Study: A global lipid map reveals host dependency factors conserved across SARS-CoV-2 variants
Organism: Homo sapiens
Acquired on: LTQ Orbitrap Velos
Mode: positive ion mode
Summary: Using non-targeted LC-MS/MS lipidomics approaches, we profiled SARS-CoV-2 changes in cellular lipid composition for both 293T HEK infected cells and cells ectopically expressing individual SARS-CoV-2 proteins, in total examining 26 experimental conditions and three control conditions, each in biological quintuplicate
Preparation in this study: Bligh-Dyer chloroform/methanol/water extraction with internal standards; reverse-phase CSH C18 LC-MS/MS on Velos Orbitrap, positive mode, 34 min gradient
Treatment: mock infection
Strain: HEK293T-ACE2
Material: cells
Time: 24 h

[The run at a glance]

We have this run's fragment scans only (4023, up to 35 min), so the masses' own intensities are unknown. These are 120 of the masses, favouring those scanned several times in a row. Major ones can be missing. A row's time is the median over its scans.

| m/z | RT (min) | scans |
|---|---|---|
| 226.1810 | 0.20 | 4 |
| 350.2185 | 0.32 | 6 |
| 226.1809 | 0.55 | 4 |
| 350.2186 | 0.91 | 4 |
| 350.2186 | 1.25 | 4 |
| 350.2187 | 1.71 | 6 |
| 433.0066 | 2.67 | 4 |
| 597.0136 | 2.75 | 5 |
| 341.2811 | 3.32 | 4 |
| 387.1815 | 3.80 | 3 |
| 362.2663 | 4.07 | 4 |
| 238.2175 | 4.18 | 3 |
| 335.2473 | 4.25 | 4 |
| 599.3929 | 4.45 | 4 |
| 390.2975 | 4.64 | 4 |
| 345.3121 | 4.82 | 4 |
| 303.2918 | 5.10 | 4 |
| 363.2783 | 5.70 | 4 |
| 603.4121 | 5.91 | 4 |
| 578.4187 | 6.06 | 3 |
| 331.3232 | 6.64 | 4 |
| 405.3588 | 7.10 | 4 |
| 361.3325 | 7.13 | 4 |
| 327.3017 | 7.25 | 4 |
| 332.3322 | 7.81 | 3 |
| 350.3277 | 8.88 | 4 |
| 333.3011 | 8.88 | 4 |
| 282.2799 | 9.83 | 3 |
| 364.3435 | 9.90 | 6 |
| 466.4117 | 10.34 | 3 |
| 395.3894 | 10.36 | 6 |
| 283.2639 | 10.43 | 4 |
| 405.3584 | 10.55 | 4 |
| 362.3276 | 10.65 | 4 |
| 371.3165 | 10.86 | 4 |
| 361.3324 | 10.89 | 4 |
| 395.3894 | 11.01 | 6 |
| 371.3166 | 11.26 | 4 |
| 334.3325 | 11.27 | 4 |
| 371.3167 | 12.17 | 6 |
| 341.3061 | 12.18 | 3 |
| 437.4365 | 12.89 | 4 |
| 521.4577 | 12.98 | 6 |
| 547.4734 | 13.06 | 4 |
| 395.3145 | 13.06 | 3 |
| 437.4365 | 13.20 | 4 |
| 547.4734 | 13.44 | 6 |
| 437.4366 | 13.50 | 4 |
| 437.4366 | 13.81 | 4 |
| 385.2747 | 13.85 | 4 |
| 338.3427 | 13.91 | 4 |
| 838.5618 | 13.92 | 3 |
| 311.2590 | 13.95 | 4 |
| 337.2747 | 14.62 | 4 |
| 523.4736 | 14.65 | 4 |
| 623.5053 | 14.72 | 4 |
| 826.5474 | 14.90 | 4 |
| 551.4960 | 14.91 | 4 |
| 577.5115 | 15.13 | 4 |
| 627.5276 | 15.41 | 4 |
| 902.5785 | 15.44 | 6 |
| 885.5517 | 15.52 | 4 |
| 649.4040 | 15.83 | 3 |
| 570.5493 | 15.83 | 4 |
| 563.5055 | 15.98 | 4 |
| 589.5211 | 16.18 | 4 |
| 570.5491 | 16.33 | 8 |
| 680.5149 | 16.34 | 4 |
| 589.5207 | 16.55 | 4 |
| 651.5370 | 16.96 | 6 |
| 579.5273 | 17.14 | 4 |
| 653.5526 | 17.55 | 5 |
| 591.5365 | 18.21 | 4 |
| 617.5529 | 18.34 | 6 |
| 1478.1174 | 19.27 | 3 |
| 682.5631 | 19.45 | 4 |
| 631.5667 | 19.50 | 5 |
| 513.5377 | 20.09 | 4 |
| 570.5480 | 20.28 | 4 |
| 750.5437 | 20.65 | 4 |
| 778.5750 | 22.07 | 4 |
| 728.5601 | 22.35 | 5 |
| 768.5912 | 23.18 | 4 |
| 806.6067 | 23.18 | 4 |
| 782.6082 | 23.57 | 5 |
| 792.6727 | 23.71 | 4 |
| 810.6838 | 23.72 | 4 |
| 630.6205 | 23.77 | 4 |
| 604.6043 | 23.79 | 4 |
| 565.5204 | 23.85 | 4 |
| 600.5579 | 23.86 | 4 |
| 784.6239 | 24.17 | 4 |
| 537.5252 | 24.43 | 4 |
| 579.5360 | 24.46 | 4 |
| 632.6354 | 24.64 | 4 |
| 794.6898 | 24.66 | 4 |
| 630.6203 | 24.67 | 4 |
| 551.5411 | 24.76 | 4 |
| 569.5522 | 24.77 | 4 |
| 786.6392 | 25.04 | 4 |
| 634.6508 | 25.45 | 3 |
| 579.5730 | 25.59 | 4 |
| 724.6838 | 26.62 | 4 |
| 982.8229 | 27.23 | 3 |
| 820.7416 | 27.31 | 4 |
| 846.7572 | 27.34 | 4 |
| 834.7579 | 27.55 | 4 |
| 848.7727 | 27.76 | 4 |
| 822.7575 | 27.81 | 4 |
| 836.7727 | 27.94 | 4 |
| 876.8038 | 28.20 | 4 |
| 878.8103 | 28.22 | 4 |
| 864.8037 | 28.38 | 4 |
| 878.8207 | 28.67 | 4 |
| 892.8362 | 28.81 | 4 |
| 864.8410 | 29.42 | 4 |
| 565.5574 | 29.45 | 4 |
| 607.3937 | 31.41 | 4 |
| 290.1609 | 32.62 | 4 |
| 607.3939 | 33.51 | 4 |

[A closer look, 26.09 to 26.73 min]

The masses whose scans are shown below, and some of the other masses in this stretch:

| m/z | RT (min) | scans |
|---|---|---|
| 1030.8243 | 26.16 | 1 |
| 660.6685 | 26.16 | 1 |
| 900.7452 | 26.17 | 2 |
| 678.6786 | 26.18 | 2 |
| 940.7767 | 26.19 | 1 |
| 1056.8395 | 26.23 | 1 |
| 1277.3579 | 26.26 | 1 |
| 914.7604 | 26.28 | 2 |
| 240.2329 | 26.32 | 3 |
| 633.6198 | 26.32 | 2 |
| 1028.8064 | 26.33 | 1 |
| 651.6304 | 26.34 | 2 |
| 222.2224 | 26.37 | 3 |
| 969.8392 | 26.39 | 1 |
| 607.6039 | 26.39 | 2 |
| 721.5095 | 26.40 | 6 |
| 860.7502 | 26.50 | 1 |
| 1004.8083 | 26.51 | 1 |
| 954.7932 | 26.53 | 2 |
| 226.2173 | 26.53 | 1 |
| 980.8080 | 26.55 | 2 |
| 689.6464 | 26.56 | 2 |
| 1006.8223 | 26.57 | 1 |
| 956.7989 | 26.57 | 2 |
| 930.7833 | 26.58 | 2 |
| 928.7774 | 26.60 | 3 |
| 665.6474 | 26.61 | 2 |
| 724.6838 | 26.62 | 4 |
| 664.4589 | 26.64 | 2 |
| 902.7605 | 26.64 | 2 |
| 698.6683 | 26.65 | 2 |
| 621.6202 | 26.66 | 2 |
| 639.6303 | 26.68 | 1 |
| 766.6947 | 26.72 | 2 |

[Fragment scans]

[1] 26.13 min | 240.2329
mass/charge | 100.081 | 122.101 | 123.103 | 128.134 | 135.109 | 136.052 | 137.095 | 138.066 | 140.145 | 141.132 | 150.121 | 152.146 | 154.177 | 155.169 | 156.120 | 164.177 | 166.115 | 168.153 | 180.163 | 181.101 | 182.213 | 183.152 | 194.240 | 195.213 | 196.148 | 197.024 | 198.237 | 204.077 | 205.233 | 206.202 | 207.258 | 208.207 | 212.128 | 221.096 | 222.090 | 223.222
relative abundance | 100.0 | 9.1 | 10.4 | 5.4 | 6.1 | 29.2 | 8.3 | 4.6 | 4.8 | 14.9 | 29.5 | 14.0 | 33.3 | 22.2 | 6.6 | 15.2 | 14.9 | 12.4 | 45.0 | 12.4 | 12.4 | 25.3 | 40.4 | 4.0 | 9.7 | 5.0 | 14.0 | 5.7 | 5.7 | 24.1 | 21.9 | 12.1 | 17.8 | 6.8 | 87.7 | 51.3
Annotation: Losses from the precursor: CH4O to 208.207. Tentative composition C15H30NO+. Much of the strong signal is not assigned to this ion.

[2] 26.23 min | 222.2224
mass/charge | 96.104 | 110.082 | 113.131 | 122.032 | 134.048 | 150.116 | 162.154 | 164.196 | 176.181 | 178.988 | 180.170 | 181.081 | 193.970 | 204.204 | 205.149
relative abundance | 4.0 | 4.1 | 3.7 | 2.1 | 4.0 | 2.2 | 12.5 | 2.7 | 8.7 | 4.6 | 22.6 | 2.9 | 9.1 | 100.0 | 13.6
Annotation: Tentative composition C15H28N+. Much of the strong signal is not assigned to this ion.

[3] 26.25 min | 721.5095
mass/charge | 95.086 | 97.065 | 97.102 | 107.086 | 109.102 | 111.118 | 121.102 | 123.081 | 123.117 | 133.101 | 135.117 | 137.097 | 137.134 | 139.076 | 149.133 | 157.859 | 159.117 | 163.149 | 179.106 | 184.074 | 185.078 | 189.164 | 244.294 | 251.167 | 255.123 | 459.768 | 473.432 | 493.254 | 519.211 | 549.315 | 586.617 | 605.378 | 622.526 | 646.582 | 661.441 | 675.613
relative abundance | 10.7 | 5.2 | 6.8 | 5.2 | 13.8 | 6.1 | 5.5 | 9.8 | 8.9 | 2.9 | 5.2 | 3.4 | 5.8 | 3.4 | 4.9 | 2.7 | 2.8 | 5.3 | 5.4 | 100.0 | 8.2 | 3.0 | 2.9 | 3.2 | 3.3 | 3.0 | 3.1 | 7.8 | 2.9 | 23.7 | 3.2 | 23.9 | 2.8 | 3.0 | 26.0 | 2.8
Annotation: Fragments with one fitting formula: 123.117 C9H15+, 111.118 C8H15+, 109.102 C8H13+, 97.102 C7H13+, 95.086 C7H11+.

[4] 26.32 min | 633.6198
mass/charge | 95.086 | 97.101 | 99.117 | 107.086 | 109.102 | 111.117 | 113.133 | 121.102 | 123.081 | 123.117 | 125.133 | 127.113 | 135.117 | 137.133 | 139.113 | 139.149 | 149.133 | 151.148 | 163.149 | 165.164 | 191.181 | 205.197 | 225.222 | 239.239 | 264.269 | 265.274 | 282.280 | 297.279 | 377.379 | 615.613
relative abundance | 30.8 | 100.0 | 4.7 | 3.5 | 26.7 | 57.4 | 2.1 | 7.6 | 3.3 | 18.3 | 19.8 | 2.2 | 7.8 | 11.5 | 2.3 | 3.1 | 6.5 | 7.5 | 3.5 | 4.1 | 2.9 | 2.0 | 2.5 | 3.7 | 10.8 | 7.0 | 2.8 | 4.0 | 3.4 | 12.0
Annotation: Assigned product ions: 111.117 C8H15+, 109.102 C8H13+, 97.101 C7H13+, 95.086 C7H11+. Best formula C42H80O3 as [M+H]+; not identified further.

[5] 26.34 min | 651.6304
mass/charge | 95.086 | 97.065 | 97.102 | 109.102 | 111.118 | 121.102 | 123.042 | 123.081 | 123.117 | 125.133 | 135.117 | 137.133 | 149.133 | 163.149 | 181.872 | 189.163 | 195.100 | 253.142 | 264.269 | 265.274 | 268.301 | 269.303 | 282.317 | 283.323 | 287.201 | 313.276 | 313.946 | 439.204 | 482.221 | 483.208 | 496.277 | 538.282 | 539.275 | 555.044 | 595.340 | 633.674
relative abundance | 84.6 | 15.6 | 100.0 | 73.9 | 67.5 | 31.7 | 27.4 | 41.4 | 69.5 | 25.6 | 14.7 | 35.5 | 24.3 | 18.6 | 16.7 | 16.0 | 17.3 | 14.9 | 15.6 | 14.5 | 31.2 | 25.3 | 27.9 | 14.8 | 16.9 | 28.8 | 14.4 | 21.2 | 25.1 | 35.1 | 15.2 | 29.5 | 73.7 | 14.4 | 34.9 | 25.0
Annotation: Fragments with one fitting formula: 123.117 C9H15+, 111.118 C8H15+, 109.102 C8H13+, 97.102 C7H13+, 95.086 C7H11+. Ranked ion formulas (unconfirmed): C42H83O4+ 0.31.

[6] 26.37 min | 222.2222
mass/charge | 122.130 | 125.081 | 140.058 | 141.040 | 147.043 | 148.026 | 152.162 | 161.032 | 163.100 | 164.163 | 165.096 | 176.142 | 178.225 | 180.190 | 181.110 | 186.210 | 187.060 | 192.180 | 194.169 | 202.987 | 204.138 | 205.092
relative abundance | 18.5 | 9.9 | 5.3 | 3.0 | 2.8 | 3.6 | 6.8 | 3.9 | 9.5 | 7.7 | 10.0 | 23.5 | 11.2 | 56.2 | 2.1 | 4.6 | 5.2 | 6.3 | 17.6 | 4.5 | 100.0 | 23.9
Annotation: Tentative composition C15H28N+. Much of the strong signal is not assigned to this ion.

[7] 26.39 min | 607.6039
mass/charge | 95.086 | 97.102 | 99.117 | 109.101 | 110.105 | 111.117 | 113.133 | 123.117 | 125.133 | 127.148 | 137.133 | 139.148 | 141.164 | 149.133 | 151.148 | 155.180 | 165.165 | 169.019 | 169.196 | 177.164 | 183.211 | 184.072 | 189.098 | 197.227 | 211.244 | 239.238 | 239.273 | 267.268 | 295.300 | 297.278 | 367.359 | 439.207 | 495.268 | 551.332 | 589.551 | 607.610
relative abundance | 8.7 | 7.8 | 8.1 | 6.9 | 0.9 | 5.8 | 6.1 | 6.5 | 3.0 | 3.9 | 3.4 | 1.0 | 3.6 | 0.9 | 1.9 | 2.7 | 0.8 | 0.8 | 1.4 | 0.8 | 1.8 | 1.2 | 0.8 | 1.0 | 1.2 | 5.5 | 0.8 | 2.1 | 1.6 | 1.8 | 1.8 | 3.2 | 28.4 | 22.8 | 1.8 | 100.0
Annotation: Fragments with one fitting formula: 123.117 C9H15+, 109.101 C8H13+, 99.117 C7H15+, 97.102 C7H13+, 95.086 C7H11+.

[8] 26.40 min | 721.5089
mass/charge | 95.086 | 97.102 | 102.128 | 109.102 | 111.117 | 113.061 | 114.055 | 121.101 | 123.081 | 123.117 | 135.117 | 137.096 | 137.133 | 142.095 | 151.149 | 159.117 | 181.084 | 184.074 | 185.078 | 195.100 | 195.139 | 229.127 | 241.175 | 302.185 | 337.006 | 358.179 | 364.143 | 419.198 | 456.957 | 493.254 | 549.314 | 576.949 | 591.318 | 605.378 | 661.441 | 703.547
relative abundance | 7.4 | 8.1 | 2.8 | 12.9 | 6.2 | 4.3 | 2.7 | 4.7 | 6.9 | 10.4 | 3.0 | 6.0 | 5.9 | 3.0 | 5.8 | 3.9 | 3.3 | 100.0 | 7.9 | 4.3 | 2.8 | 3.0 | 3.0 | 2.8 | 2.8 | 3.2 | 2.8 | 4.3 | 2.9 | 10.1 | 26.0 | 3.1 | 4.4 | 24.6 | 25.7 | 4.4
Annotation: Fragments with one fitting formula: 123.117 C9H15+, 111.117 C8H15+, 109.102 C8H13+, 97.102 C7H13+, 95.086 C7H11+.

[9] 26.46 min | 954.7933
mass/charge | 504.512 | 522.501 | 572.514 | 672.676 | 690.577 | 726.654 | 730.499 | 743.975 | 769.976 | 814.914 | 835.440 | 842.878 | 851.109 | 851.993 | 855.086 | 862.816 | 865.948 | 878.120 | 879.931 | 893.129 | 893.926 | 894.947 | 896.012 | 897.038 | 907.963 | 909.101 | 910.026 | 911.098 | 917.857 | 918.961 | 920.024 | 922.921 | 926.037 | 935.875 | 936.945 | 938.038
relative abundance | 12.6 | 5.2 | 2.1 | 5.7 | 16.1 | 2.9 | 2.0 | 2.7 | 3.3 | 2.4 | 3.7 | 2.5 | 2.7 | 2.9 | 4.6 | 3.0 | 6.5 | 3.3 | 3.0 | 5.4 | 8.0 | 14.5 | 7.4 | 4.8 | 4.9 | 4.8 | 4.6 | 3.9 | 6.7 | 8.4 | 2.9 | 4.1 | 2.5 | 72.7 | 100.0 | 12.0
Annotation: Tentative composition C56H109NO8P+. Another ion of the same compound would help confirm this. Much of the strong signal is not assigned to this ion.

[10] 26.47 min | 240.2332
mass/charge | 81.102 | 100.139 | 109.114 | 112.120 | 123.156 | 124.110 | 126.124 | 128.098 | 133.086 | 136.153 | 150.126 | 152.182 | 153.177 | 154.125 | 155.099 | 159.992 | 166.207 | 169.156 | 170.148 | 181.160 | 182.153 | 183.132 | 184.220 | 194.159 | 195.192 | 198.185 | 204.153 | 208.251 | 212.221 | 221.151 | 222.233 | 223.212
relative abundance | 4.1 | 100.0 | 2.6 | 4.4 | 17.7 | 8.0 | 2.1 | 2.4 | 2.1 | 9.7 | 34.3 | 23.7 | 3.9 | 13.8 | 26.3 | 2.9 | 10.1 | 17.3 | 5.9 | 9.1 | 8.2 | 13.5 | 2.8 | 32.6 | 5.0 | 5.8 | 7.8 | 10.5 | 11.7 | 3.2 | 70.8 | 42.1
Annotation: Peaks explained: 198.185 C12H24NO+, 182.153 C11H20NO+, 181.160 C12H21O+. Tentative composition C15H30NO+. Much of the strong signal is not assigned to this ion.

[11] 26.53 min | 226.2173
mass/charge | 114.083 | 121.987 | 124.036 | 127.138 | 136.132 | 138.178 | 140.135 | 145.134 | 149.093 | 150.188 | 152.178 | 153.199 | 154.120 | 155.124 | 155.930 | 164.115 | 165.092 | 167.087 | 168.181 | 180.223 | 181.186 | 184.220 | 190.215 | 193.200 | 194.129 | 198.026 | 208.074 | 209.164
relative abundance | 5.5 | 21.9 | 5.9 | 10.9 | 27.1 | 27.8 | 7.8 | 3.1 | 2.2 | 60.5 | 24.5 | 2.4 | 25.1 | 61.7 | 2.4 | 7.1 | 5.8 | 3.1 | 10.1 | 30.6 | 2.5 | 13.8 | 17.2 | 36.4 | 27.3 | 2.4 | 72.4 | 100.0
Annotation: Tentative composition C14H28NO+. A better scan would help confirm this. Much of the strong signal is not assigned to this ion.

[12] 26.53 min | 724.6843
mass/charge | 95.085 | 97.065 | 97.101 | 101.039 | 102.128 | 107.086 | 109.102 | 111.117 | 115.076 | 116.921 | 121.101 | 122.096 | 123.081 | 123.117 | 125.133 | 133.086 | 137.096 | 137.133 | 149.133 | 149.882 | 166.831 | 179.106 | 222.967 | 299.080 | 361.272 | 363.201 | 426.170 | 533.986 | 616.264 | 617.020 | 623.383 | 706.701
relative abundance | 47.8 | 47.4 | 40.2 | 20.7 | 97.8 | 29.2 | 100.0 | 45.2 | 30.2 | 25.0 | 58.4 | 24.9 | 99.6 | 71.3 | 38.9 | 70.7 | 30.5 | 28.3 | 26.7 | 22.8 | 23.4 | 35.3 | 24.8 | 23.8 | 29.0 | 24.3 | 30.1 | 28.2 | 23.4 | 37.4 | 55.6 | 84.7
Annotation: Tentative composition C45H90NO5+. Estimated probability 0.75. Likely class: Glycerolipids.

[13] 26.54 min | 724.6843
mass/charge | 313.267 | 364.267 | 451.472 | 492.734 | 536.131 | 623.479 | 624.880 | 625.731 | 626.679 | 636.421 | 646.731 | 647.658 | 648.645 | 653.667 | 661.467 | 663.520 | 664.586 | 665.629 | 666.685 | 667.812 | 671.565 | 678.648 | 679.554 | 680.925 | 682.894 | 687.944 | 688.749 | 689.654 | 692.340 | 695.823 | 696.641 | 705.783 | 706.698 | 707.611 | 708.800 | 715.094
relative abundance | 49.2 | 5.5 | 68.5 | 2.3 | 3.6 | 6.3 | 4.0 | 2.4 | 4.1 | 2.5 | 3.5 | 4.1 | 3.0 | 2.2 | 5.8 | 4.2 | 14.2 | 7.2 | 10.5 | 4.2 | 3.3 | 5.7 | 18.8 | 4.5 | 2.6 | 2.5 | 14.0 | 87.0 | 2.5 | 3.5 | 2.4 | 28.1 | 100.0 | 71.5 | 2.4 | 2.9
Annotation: Tentative composition C45H90NO5+.

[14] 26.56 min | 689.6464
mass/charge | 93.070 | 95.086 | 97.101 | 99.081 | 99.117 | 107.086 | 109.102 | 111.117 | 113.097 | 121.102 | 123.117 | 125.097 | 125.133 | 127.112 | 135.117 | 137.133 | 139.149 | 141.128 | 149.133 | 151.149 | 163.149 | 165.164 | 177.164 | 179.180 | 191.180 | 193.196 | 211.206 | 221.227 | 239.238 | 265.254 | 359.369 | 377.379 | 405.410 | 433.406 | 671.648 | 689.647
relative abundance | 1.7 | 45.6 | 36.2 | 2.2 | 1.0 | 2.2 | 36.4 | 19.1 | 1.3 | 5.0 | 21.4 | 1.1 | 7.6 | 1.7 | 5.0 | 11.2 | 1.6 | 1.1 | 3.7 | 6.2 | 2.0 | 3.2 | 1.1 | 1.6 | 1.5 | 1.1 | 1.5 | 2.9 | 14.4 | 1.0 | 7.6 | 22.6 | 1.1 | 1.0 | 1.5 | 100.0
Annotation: Tentative composition C45H85O4+. Estimated probability 0.52.

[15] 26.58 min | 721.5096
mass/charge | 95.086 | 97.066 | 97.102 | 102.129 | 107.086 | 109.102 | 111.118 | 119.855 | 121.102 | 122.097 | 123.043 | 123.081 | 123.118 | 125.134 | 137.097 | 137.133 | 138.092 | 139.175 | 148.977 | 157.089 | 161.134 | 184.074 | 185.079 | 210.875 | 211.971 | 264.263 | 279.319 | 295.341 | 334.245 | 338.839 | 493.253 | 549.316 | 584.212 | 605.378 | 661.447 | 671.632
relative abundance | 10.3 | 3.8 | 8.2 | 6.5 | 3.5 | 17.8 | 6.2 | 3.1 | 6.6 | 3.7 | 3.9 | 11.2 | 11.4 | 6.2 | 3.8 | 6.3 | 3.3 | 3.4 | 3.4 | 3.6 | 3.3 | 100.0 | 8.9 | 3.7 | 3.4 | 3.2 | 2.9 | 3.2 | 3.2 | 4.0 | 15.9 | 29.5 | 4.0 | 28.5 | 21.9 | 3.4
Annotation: Fragments with one fitting formula: 123.118 C9H15+, 123.081 C8H11O+, 109.102 C8H13+, 97.102 C7H13+, 95.086 C7H11+.

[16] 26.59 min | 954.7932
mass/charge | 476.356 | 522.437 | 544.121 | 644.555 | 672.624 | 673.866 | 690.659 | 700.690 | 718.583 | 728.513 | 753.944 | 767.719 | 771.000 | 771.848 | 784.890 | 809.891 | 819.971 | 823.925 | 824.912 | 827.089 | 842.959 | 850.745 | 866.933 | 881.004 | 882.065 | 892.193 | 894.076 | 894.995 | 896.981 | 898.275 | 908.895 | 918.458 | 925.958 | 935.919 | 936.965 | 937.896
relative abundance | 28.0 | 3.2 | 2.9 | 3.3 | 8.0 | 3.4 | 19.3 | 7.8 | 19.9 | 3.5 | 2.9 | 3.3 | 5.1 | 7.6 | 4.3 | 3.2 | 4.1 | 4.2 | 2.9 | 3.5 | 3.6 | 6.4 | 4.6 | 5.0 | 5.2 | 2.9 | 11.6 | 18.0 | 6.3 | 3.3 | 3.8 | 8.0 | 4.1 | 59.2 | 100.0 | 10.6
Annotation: Tentative composition C56H109NO8P+. Another ion of the same compound would help confirm this. Much of the strong signal is not assigned to this ion.

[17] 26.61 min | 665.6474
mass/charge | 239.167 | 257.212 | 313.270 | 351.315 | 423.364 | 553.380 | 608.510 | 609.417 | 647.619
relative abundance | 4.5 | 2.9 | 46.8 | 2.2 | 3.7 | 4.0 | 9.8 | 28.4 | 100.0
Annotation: Tentative composition C43H85O4+. Much of the strong signal is not assigned to this ion.

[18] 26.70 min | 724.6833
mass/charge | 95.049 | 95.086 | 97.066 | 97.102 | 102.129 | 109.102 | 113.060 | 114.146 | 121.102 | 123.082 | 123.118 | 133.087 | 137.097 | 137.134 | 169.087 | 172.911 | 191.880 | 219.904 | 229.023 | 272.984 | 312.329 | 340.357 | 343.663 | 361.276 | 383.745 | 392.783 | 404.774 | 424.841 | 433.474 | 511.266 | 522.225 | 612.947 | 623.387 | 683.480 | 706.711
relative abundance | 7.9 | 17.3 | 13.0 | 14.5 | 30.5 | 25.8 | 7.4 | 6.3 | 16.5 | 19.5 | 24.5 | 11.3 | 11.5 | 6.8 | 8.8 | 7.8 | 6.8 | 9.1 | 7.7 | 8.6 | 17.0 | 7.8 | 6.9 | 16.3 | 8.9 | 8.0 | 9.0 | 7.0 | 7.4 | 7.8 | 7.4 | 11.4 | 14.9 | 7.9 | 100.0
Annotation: Tentative composition C45H90NO5+. Estimated probability 0.75.

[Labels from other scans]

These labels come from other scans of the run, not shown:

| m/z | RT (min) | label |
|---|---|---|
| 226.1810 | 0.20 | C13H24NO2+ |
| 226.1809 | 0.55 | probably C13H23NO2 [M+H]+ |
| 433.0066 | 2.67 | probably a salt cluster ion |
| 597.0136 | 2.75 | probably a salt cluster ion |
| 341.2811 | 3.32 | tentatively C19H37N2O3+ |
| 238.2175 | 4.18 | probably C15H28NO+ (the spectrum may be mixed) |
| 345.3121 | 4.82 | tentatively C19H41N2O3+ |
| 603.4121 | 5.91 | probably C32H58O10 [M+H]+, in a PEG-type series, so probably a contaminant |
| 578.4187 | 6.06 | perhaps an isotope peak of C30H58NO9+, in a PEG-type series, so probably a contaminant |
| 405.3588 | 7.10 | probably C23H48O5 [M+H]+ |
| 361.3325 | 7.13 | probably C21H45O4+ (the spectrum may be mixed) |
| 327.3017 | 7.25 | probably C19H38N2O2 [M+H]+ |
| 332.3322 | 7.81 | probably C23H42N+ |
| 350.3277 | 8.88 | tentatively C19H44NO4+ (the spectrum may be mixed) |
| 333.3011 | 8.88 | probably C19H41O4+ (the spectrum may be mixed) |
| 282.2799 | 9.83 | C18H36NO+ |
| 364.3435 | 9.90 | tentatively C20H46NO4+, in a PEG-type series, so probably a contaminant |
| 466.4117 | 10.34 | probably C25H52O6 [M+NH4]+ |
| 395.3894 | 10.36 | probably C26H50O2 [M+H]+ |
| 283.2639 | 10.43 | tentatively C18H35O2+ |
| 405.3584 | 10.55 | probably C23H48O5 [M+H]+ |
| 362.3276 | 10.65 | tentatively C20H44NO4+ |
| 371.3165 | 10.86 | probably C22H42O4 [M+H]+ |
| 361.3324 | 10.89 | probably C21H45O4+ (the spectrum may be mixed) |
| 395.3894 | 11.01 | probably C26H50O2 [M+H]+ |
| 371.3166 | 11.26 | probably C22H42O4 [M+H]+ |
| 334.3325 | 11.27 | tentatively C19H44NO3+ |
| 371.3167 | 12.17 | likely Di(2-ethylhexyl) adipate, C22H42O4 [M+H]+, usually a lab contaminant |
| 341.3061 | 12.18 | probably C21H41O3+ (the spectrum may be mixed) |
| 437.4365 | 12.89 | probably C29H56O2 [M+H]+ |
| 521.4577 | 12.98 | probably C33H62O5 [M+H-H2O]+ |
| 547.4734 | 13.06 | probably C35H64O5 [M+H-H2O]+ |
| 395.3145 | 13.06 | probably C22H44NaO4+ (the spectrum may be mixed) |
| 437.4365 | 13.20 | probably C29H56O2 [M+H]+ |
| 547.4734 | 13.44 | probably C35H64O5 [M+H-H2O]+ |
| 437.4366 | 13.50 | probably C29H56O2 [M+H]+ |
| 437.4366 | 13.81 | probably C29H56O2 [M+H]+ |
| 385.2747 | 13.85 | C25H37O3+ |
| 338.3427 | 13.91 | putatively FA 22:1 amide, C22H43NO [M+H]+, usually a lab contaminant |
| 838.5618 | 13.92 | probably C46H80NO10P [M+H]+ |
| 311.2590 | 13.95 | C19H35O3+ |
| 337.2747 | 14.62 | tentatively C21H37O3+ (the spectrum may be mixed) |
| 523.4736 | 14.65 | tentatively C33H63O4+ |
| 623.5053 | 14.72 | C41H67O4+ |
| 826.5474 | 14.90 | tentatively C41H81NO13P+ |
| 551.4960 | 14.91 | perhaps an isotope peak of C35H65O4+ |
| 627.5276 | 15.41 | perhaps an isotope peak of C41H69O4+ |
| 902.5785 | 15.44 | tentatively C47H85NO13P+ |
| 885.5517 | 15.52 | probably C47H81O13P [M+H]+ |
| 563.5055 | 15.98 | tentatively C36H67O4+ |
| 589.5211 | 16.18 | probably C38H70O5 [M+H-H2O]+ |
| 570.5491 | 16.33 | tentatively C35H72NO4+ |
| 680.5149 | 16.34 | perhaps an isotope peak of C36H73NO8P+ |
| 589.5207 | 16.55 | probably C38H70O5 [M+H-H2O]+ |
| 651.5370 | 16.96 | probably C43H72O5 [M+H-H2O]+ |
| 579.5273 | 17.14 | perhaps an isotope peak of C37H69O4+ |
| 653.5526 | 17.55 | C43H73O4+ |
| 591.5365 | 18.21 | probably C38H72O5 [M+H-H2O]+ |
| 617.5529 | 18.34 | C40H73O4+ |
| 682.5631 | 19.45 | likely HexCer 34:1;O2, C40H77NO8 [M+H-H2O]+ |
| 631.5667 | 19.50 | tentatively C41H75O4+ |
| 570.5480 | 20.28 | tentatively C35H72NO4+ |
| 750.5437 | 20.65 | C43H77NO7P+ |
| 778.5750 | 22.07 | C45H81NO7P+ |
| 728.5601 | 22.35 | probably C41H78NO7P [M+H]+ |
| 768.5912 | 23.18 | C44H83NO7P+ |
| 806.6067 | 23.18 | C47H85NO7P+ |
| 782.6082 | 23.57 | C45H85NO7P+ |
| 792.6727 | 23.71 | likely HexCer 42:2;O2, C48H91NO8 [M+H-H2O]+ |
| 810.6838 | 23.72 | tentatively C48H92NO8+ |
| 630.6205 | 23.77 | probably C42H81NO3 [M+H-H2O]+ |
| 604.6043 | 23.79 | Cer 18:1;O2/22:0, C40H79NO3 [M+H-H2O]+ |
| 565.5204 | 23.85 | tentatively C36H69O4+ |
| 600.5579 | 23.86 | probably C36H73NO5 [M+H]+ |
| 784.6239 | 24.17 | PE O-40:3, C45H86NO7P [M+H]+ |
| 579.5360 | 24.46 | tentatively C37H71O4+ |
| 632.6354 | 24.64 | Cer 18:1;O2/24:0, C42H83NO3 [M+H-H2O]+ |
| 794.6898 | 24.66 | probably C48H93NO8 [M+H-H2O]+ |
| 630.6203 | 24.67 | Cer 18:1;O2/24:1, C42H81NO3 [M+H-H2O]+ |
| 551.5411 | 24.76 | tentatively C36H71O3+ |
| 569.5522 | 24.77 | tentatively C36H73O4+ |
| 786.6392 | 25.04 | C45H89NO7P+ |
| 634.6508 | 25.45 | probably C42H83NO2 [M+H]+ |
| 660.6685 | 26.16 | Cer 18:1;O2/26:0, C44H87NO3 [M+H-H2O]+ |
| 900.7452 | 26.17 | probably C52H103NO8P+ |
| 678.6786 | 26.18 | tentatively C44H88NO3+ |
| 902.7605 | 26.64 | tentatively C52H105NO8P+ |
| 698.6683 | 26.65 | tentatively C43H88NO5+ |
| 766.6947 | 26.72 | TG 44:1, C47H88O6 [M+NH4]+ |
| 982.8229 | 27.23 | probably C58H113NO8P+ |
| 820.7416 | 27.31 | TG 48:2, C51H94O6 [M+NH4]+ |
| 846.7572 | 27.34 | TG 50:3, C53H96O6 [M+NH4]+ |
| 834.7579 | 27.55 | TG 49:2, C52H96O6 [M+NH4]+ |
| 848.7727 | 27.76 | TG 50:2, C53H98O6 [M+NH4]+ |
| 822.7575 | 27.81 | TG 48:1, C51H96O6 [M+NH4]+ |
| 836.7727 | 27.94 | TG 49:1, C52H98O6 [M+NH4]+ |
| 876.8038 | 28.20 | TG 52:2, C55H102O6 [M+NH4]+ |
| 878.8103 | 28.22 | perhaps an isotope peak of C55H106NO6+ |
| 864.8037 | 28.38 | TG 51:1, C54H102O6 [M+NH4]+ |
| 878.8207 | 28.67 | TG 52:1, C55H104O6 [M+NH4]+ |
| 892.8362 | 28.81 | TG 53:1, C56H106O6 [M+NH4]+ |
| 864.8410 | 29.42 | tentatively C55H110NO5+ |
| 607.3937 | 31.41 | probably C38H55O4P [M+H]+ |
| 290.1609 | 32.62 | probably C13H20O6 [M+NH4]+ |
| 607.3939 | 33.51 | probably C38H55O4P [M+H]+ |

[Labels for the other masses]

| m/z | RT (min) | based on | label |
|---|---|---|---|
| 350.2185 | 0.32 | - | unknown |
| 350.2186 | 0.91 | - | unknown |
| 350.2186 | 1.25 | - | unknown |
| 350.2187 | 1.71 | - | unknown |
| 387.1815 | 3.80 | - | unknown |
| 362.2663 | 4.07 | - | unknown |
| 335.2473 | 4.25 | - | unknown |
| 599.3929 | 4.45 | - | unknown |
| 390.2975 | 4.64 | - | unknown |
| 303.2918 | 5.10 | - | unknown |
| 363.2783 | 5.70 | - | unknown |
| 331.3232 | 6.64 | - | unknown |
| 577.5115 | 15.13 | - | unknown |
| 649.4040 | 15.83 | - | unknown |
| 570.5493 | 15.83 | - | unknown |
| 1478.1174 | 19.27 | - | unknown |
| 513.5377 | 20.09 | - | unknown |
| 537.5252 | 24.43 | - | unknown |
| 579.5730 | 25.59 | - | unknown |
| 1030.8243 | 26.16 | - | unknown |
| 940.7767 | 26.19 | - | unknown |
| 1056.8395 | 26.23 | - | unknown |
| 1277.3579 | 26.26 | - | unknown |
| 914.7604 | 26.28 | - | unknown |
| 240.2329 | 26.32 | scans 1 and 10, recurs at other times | tentatively C15H30NO+ (the spectrum may be mixed) (perhaps background, or a peak's tail) |
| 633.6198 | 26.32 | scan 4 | probably C42H80O3 [M+H]+ |
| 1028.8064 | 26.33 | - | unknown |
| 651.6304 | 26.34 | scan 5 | unknown |
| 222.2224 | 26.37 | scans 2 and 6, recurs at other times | tentatively C15H28N+ (the spectrum may be mixed) (perhaps background, or a peak's tail) |
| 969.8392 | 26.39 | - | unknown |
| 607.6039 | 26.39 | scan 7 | unknown |
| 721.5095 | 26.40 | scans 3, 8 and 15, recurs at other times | unknown (perhaps background, or a peak's tail) |
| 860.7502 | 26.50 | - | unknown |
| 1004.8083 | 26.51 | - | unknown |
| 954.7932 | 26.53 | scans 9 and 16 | tentatively C56H109NO8P+ (the spectrum may be mixed) |
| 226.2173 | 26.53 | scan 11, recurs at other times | tentatively C14H28NO+ (the spectrum may be mixed) (perhaps background, or a peak's tail) |
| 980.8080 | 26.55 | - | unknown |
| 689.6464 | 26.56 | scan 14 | tentatively C45H85O4+ |
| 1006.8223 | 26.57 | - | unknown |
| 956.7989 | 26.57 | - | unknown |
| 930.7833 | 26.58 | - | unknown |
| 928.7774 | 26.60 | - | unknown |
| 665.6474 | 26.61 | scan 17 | tentatively C43H85O4+ (the spectrum may be mixed) |
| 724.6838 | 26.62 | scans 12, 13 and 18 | tentatively C45H90NO5+ |
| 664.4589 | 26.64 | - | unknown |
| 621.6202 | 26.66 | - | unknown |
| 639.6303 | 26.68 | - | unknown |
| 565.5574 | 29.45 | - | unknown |